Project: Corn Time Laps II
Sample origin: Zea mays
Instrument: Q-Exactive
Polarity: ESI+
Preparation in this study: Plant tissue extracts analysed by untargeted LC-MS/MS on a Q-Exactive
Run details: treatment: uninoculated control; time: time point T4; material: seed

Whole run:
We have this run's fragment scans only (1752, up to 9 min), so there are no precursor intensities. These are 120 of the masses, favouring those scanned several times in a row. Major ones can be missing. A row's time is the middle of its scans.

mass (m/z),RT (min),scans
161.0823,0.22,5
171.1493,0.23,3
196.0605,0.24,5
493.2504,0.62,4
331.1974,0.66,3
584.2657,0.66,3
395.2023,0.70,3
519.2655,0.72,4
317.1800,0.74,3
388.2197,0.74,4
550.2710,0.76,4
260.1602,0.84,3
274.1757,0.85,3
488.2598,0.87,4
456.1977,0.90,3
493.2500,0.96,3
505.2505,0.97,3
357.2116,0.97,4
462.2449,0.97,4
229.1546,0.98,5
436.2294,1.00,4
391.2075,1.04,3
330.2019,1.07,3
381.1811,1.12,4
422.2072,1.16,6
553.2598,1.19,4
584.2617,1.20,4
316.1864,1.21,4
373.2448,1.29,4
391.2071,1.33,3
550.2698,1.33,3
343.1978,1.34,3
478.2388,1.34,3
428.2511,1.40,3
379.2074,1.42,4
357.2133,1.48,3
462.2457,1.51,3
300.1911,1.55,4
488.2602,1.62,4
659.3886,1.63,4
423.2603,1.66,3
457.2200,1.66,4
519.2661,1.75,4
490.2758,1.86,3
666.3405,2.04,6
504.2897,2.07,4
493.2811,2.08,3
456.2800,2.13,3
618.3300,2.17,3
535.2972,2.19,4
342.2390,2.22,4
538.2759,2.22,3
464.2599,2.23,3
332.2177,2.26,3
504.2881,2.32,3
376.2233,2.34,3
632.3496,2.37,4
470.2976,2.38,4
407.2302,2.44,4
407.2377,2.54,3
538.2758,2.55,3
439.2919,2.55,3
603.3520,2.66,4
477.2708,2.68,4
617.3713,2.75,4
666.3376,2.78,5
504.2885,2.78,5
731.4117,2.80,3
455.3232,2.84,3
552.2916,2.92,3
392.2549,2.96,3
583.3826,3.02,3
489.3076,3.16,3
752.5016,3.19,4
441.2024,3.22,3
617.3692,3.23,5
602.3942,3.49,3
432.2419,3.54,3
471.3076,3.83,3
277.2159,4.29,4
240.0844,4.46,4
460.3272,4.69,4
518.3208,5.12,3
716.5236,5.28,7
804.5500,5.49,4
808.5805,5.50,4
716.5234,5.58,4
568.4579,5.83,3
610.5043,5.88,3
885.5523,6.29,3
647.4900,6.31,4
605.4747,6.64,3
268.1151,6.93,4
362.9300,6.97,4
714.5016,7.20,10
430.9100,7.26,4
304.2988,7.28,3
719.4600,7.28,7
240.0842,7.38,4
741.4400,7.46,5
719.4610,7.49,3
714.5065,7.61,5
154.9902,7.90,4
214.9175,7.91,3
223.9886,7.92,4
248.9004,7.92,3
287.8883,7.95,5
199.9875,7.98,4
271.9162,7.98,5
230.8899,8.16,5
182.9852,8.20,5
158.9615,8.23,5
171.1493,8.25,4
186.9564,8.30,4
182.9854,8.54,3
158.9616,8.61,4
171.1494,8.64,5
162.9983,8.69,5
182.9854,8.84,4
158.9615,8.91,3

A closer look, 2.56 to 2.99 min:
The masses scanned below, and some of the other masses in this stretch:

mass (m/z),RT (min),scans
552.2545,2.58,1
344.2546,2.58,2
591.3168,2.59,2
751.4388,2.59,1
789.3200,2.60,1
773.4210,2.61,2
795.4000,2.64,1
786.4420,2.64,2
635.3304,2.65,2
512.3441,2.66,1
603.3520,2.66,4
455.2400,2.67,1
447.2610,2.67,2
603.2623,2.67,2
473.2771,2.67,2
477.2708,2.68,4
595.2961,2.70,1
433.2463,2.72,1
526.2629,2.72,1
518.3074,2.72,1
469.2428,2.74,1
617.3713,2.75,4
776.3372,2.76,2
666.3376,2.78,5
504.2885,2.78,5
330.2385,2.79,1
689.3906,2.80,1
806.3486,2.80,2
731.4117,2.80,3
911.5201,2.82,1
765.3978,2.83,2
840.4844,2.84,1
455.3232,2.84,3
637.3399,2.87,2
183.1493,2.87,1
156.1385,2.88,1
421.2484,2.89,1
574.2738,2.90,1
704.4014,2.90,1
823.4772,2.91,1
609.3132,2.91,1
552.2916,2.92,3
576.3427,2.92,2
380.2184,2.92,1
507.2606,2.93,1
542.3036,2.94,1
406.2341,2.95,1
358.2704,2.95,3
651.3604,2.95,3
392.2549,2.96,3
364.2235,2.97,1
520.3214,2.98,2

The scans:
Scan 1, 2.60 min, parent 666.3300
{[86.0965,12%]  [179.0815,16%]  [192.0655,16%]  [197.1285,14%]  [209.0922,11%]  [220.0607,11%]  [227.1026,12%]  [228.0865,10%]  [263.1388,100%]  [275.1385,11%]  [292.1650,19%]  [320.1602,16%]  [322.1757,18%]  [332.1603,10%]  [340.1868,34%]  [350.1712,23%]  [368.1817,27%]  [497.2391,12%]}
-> Best ion formula, uncertain: C31H48N5O11+. This scan alone may not settle the call. Estimated probability 0.70.
Peaks:
- 497.2391 C25H37O10+
- 368.1817 C17H26N3O6+
- 350.1712 C17H24N3O5+
- 340.1868 C16H26N3O5+
- 332.1603 C17H22N3O4+
- 322.1757 C16H24N3O4+
- 320.1602 C16H22N3O4+
- 292.1650 C15H22N3O3+
- 275.1385 C15H19N2O3+
- 263.1388 C14H19N2O3+
- 228.0865 C10H14NO5+
- 227.1026 C10H15N2O4+
- 209.0922 C10H13N2O3+
- 197.1285 C10H17N2O2+
- 192.0655 C10H10NO3+
- 179.0815 C9H11N2O2+
- 86.0965 C5H12N+

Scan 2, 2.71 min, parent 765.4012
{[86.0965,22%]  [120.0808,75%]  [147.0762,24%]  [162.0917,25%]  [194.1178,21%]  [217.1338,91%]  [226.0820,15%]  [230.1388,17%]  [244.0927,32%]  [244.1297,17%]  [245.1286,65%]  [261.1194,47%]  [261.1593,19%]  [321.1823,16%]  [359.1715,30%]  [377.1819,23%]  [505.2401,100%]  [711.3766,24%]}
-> By mass alone: 147.0762 C5H11N2O3+, 120.0808 C8H10N+, 86.0965 C5H12N+. Possible markers: 120.0808 (phenylalanine immonium), 86.0965 (leucine or isoleucine immonium).

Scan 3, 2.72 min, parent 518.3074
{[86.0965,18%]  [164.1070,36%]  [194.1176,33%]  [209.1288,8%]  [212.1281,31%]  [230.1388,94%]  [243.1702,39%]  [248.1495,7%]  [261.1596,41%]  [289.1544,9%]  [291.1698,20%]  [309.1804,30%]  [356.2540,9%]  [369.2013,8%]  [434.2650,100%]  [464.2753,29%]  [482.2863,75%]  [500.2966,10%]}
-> Neutral losses: 2 H2O to 482.2863, 3 H2O to 464.2753. By mass alone: 86.0965 C5H12N+. Possible markers: 86.0965 (leucine or isoleucine immonium).

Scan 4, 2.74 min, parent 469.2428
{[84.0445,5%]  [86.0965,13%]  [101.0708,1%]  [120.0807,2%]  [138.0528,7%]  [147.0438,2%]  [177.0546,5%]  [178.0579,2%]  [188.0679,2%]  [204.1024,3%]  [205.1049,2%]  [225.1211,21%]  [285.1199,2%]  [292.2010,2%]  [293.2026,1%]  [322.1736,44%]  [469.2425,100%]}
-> Likely formula C23H34N4O5 ([M+Na]+, ion C23H34N4NaO5+). Estimated probability 0.81. Likely class: Polypeptides.
Peaks:
- 469.2425 C23H34N4NaO5+ (precursor)
- 322.1736 C14H25N3NaO4+
- 225.1211 C9H18N2NaO3+
- 205.1049 C8H14N4NaO+
- 204.1024 C12H14NO2+
- 177.0546 C10H9O3+
- 147.0438 C9H7O2+
- 138.0528 C5H9NNaO2+
- 120.0807 C8H10N+
- 86.0965 C5H12N+
- 84.0445 C4H6NO+

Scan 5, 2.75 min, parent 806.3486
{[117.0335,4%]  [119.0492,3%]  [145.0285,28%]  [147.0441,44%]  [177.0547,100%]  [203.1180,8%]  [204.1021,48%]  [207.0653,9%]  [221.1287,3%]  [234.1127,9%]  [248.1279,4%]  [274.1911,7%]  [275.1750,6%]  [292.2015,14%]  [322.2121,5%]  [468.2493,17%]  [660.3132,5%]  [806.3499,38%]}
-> Likely formula C42H51N3O13 ([M+H]+, ion C42H52N3O13+). This scan alone may not settle the call. Estimated probability 0.85.
Peaks:
- 806.3499 C42H52N3O13+ (precursor)
- 468.2493 C26H34N3O5+
- 322.2121 C17H28N3O3+
- 292.2015 C16H26N3O2+
- 275.1750 C16H23N2O2+
- 274.1911 C16H24N3O+
- 234.1127 C13H16NO3+
- 207.0653 C11H11O4+
- 204.1021 C12H14NO2+
- 203.1180 C12H15N2O+
- 177.0547 C10H9O3+
- 147.0441 C9H7O2+
- 145.0285 C9H5O2+

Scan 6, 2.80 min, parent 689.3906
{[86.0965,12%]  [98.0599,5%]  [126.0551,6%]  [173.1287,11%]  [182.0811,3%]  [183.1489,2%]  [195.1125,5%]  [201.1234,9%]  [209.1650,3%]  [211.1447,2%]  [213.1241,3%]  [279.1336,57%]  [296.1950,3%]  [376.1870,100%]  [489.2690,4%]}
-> Likely formula C34H52N6O9 ([M+H]+, ion C34H53N6O9+). Estimated probability 0.89. Likely class: Polypeptides.
Peaks:
- 376.1870 C19H26N3O5+
- 279.1336 C14H19N2O4+
- 201.1234 C9H17N2O3+
- 195.1125 C10H15N2O2+
- 173.1287 C8H17N2O2+
- 126.0551 C6H8NO2+
- 98.0599 C5H8NO+
- 86.0965 C5H12N+

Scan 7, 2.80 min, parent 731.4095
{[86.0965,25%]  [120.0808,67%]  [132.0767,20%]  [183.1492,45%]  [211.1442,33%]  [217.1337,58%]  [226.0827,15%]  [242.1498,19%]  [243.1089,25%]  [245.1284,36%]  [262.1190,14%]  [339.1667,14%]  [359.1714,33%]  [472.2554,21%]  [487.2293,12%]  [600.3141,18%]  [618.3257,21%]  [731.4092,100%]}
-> Likely formula C35H54N8O9 ([M+H]+, ion C35H55N8O9+). Estimated probability 0.85. Likely class: Polypeptides.
Possible structures for C35H54N8O9 [M+H]+ (probability):
- 0.16 CC(C)CC(N)C(=O)N1CCCC1C(=O)NC(Cc1ccccc1)C(=O)NC(CC(N)=O)C(=O)NC(CCC(N)=O)C(=O)NC(CC(C)C)C(=O)O
- 0.84 not listed
Peaks:
- 731.4092 C35H55N8O9+ (precursor)
- 487.2293 C23H31N6O6+
- 262.1190 C13H16N3O3+
- 245.1284 C14H17N2O2+
- 242.1498 C11H20N3O3+
- 217.1337 C13H17N2O+
- 211.1442 C11H19N2O2+
- 183.1492 C10H19N2O+
- 132.0767 C4H10N3O2+
- 120.0808 C8H10N+
- 86.0965 C5H12N+

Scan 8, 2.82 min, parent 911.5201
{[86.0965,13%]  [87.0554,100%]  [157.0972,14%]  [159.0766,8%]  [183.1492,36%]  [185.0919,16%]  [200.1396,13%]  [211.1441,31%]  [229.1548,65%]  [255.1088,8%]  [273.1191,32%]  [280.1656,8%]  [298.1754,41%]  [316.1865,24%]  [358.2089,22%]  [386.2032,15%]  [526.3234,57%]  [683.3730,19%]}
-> By mass alone: 159.0766 C6H11N2O3+, 87.0554 C3H7N2O+, 86.0965 C5H12N+.

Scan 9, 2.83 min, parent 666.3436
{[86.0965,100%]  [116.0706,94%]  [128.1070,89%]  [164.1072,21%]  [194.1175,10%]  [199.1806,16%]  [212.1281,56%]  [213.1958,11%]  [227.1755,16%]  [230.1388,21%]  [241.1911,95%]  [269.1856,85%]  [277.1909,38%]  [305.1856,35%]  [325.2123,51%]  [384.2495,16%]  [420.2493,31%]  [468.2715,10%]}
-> By mass alone: 116.0706 C5H10NO2+, 86.0965 C5H12N+. Possible markers: 86.0965 (leucine or isoleucine immonium). Candidate ion formulas, none certain: C29H52N3O14+, score 0.10.

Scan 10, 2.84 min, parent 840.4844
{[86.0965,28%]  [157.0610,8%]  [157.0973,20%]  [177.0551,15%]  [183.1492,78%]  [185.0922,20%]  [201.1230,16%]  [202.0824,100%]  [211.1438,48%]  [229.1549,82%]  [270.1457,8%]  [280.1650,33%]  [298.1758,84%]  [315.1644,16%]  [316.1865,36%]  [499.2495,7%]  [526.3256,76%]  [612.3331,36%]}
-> Likely formula C38H65N9O12 ([M+H]+, ion C38H66N9O12+). Estimated probability 0.81.
Peaks:
- 315.1644 C12H27O9+
- 280.1650 C14H22N3O3+
- 229.1549 C11H21N2O3+
- 211.1438 C11H19N2O2+
- 202.0824 C7H12N3O4+
- 201.1230 C9H17N2O3+
- 185.0922 C8H13N2O3+
- 183.1492 C10H19N2O+
- 177.0551 C10H9O3+
- 157.0973 C7H13N2O2+
- 157.0610 C6H9N2O3+
- 86.0965 C5H12N+

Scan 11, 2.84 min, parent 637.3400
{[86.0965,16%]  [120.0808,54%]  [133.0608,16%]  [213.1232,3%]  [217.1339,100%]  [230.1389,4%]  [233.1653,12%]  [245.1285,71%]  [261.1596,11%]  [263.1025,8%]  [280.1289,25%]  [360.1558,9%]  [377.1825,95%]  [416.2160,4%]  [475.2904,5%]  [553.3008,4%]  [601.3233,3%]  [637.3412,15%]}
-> By mass alone: 120.0808 C8H10N+, 86.0965 C5H12N+. Possible markers: 120.0808 (phenylalanine immonium), 86.0965 (leucine or isoleucine immonium).

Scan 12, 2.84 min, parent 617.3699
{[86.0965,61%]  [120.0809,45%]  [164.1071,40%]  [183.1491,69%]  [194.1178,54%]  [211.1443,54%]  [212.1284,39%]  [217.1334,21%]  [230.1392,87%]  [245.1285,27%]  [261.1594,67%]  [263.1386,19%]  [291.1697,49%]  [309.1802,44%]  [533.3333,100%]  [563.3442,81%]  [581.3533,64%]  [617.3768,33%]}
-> By mass alone: 120.0809 C8H10N+, 86.0965 C5H12N+. Possible markers: 120.0809 (phenylalanine immonium), 86.0965 (leucine or isoleucine immonium).

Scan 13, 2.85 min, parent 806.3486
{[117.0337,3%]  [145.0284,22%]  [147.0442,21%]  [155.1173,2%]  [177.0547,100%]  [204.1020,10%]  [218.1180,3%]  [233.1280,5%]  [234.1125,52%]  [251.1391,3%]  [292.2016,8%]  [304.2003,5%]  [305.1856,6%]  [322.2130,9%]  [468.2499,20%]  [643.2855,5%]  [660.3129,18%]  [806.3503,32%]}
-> Likely formula C42H51N3O13 ([M+H]+, ion C42H52N3O13+). This scan alone may not settle the call. Estimated probability 0.82.
Peaks:
- 806.3503 C42H52N3O13+ (precursor)
- 643.2855 C33H43N2O11+
- 468.2499 C26H34N3O5+
- 322.2130 C17H28N3O3+
- 305.1856 C17H25N2O3+
- 304.2003 C17H26N3O2+
- 292.2016 C16H26N3O2+
- 234.1125 C13H16NO3+
- 233.1280 C13H17N2O2+
- 204.1020 C12H14NO2+
- 177.0547 C10H9O3+
- 147.0442 C9H7O2+
- 145.0284 C9H5O2+

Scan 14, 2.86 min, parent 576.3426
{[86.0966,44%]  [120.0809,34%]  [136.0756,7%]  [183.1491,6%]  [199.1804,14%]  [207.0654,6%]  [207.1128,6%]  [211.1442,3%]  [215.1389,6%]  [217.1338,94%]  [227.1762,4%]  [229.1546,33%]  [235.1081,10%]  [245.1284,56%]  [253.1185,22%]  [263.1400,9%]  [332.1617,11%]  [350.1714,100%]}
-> By mass alone: 120.0809 C8H10N+, 86.0966 C5H12N+. Possible markers: 120.0809 (phenylalanine immonium), 86.0966 (leucine or isoleucine immonium).

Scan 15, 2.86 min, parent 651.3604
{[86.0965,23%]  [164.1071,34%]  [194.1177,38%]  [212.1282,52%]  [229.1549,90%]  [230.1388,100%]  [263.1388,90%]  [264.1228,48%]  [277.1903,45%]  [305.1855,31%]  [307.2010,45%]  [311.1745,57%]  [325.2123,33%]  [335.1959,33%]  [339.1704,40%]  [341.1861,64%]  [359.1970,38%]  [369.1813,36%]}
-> Likely formula C32H50N4O10 ([M+H]+, ion C32H51N4O10+). This scan alone may not settle the call. Estimated probability 0.76.
Peaks:
- 369.1813 C21H25N2O4+
- 359.1970 C20H27N2O4+
- 341.1861 C20H25N2O3+
- 339.1704 C20H23N2O3+
- 335.1959 C18H27N2O4+
- 325.2123 C17H29N2O4+
- 311.1745 C19H23N2O2+
- 307.2010 C17H27N2O3+
- 305.1855 C17H25N2O3+
- 277.1903 C16H25N2O2+
- 264.1228 C14H18NO4+
- 263.1388 C14H19N2O3+
- 230.1388 C11H20NO4+
- 229.1549 C11H21N2O3+
- 212.1282 C11H18NO3+
- 194.1177 C11H16NO2+
- 164.1071 C10H14NO+
- 86.0965 C5H12N+

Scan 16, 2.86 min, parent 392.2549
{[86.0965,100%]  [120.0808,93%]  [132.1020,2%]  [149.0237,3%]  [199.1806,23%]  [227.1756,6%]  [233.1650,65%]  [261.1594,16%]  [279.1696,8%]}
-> Likely formula C21H33N3O4 ([M+H]+, ion C21H34N3O4+). Estimated probability 0.97. Likely class: Polypeptides.
Possible structures for C21H33N3O4 [M+H]+ (probability):
- 0.14 Leu-Leu-Phe, CC(C)CC(N)C(=O)NC(CC(C)C)C(=O)NC(Cc1ccccc1)C(=O)O
- 0.05 Ile-Leu-Phe, CCC(C)C(N)C(=O)NC(CC(C)C)C(=O)NC(Cc1ccccc1)C(=O)O
- 0.04 Ile-Ile-Phe, CCC(C)C(N)C(=O)NC(C(=O)NC(Cc1ccccc1)C(=O)O)C(C)CC
- 0.03 Leu-Ile-Phe, CCC(C)C(NC(=O)C(N)CC(C)C)C(=O)NC(Cc1ccccc1)C(=O)O
- 0.74 not listed
Peaks:
- 279.1696 C15H23N2O3+
- 261.1594 C15H21N2O2+
- 233.1650 C14H21N2O+
- 227.1756 C12H23N2O2+
- 199.1806 C11H23N2O+
- 120.0808 C8H10N+
- 86.0965 C5H12N+

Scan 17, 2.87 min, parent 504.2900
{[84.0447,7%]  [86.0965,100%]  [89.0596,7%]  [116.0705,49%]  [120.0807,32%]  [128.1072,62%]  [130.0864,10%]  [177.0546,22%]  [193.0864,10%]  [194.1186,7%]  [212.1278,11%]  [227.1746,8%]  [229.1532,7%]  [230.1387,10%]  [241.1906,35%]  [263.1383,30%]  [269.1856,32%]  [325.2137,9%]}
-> Likely formula C23H41N3O9 ([M+H]+, ion C23H42N3O9+). Estimated probability 0.77.
Peaks:
- 325.2137 C17H29N2O4+
- 269.1856 C14H25N2O3+
- 263.1383 C14H19N2O3+
- 241.1906 C13H25N2O2+
- 230.1387 C11H20NO4+
- 227.1746 C12H23N2O2+
- 212.1278 C11H18NO3+
- 194.1186 C11H16NO2+
- 193.0864 C11H13O3+
- 177.0546 C10H9O3+
- 130.0864 C6H12NO2+
- 128.1072 C7H14NO+
- 120.0807 C8H10N+
- 116.0705 C5H10NO2+
- 89.0596 C4H9O2+
- 86.0965 C5H12N+
- 84.0447 C4H6NO+

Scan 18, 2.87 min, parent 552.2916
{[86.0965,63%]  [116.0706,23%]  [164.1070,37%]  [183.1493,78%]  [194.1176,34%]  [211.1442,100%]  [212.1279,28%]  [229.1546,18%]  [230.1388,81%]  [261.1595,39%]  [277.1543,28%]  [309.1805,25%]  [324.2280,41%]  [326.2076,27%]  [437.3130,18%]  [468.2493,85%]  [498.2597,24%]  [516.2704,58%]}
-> Best ion formula, uncertain: C27H42N3O9+. Estimated probability 0.52.
Peaks:
- 516.2704 C27H38N3O7+
- 498.2597 C27H36N3O6+
- 468.2493 C26H34N3O5+
- 326.2076 C16H28N3O4+
- 324.2280 C17H30N3O3+
- 309.1805 C16H25N2O4+
- 277.1543 C15H21N2O3+
- 261.1595 C15H21N2O2+
- 230.1388 C11H20NO4+
- 229.1546 C11H21N2O3+
- 212.1279 C11H18NO3+
- 211.1442 C11H19N2O2+
- 194.1176 C11H16NO2+
- 183.1493 C10H19N2O+
- 164.1070 C10H14NO+
- 116.0706 C5H10NO2+
- 86.0965 C5H12N+

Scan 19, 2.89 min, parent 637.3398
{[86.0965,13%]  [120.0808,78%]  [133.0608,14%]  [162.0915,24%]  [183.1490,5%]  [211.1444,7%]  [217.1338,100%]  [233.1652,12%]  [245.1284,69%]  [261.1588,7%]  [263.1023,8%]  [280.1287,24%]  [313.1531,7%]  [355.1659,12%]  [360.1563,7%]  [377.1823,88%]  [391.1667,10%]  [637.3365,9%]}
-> By mass alone: 120.0808 C8H10N+, 86.0965 C5H12N+. Possible markers: 120.0808 (phenylalanine immonium).

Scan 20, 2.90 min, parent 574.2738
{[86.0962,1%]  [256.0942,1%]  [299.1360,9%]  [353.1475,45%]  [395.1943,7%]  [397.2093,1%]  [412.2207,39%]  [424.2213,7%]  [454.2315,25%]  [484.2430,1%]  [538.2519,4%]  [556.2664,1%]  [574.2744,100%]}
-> Neutral losses: C6H10O5 to 412.2207. Candidate ion formulas, none certain: C29H40N3O9+, score 0.09.

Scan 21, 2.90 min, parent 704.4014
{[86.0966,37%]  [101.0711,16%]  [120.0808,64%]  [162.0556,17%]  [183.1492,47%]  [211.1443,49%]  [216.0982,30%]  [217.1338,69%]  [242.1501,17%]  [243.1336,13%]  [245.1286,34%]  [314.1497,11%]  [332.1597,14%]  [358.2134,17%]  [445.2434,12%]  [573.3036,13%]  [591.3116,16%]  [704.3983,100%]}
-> By mass alone: 120.0808 C8H10N+, 101.0711 C4H9N2O+, 86.0966 C5H12N+. Possible markers: 120.0808 (phenylalanine immonium), 86.0966 (leucine or isoleucine immonium).

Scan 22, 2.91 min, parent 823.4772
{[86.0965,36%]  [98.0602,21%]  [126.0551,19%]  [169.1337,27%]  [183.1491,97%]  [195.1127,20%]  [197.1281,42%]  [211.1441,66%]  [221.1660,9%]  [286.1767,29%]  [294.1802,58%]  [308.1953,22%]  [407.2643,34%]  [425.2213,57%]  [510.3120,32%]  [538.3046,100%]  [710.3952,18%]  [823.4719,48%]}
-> By mass alone: 86.0965 C5H12N+. Possible markers: 86.0965 (leucine or isoleucine immonium).

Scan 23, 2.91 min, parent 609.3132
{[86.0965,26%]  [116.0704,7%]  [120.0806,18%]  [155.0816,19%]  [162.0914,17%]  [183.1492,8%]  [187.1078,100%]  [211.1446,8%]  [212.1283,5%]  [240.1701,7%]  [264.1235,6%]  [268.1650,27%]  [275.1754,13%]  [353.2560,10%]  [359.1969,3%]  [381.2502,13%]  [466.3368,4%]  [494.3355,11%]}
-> Likely formula C29H44N4O10 ([M+H]+, ion C29H45N4O10+). Estimated probability 0.83.
Peaks:
- 353.2560 C18H33N4O3+
- 275.1754 C16H23N2O2+
- 268.1650 C13H22N3O3+
- 264.1235 C14H18NO4+
- 240.1701 C12H22N3O2+
- 212.1283 C11H18NO3+
- 211.1446 C11H19N2O2+
- 187.1078 C8H15N2O3+
- 183.1492 C10H19N2O+
- 162.0914 C10H12NO+
- 155.0816 C7H11N2O2+
- 120.0806 C8H10N+
- 116.0704 C5H10NO2+
- 86.0965 C5H12N+

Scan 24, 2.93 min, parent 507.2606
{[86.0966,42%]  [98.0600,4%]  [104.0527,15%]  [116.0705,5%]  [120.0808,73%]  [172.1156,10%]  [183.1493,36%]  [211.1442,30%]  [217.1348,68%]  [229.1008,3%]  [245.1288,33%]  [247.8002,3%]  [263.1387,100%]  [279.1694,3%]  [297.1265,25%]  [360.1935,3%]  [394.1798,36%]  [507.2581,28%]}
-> By mass alone: 120.0808 C8H10N+, 116.0705 C5H10NO2+, 86.0966 C5H12N+. Possible markers: 120.0808 (phenylalanine immonium), 86.0966 (leucine or isoleucine immonium).

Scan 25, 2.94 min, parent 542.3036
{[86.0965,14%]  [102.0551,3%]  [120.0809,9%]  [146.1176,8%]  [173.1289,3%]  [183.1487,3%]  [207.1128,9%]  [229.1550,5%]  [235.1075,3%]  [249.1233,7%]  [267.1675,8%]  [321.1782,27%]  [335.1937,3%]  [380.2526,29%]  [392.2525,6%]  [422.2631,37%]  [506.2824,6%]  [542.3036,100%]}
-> The ion is C24H45N3NaO9+. This scan alone may not settle the call. Estimated probability 0.93.
Peaks:
- 542.3036 C24H45N3NaO9+ (precursor)
- 380.2526 C18H35N3NaO4+
- 335.1937 C16H28N2NaO4+
- 321.1782 C15H26N2NaO4+
- 267.1675 C12H24N2NaO3+
- 249.1233 C13H17N2O3+
- 235.1075 C12H15N2O3+
- 207.1128 C11H15N2O2+
- 183.1487 C10H19N2O+
- 173.1289 C8H17N2O2+
- 146.1176 C7H16NO2+
- 120.0809 C8H10N+
- 102.0551 C4H8NO2+
- 86.0965 C5H12N+

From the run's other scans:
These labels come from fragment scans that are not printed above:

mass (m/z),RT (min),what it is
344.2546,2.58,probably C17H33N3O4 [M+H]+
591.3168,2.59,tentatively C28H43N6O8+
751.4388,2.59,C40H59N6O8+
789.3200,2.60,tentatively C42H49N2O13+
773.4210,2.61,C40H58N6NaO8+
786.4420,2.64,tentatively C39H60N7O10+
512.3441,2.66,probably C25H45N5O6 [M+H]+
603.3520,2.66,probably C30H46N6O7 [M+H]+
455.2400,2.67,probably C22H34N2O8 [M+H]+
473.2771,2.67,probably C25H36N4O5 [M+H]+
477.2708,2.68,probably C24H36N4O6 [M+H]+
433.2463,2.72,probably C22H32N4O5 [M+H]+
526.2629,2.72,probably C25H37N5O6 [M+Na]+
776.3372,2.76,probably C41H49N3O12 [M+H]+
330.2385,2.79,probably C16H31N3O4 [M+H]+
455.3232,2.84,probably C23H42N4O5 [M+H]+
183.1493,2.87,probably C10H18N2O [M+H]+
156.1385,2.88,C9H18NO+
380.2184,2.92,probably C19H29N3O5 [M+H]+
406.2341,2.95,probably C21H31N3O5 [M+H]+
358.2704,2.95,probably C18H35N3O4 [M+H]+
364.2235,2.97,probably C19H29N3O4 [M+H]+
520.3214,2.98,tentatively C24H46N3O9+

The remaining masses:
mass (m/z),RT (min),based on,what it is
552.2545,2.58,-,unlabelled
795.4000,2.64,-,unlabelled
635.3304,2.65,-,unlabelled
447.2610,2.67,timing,probably [M+H]+ of the molecule that gives 469.2428 (C23H34N4O5)
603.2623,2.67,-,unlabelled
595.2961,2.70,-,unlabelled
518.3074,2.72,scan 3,unlabelled
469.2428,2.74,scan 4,probably C23H34N4O5 [M+Na]+
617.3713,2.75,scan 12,unlabelled
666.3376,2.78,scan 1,tentatively C31H48N5O11+
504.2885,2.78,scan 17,probably C23H41N3O9 [M+H]+
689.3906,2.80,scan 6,probably C34H52N6O9 [M+H]+
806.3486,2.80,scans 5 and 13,probably C42H51N3O13 [M+H]+
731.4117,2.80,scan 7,probably C35H54N8O9 [M+H]+
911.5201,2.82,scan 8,unlabelled
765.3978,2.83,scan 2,unlabelled
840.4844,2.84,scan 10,probably C38H65N9O12 [M+H]+
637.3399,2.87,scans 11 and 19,unlabelled
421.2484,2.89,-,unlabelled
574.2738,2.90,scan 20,unlabelled
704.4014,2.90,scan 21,unlabelled
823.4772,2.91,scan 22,unlabelled
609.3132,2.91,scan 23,probably C29H44N4O10 [M+H]+
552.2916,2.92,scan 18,tentatively C27H42N3O9+
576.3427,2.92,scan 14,unlabelled
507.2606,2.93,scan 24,unlabelled
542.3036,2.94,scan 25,probably C24H45N3NaO9+
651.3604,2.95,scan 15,probably C32H50N4O10 [M+H]+
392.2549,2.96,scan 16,probably C21H33N3O4 [M+H]+

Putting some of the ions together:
- At 2.74 min, 2 masses probably come from one molecule, C23H34N4O5: 469.2428 [M+Na]+ and 447.2610 [M+H]+.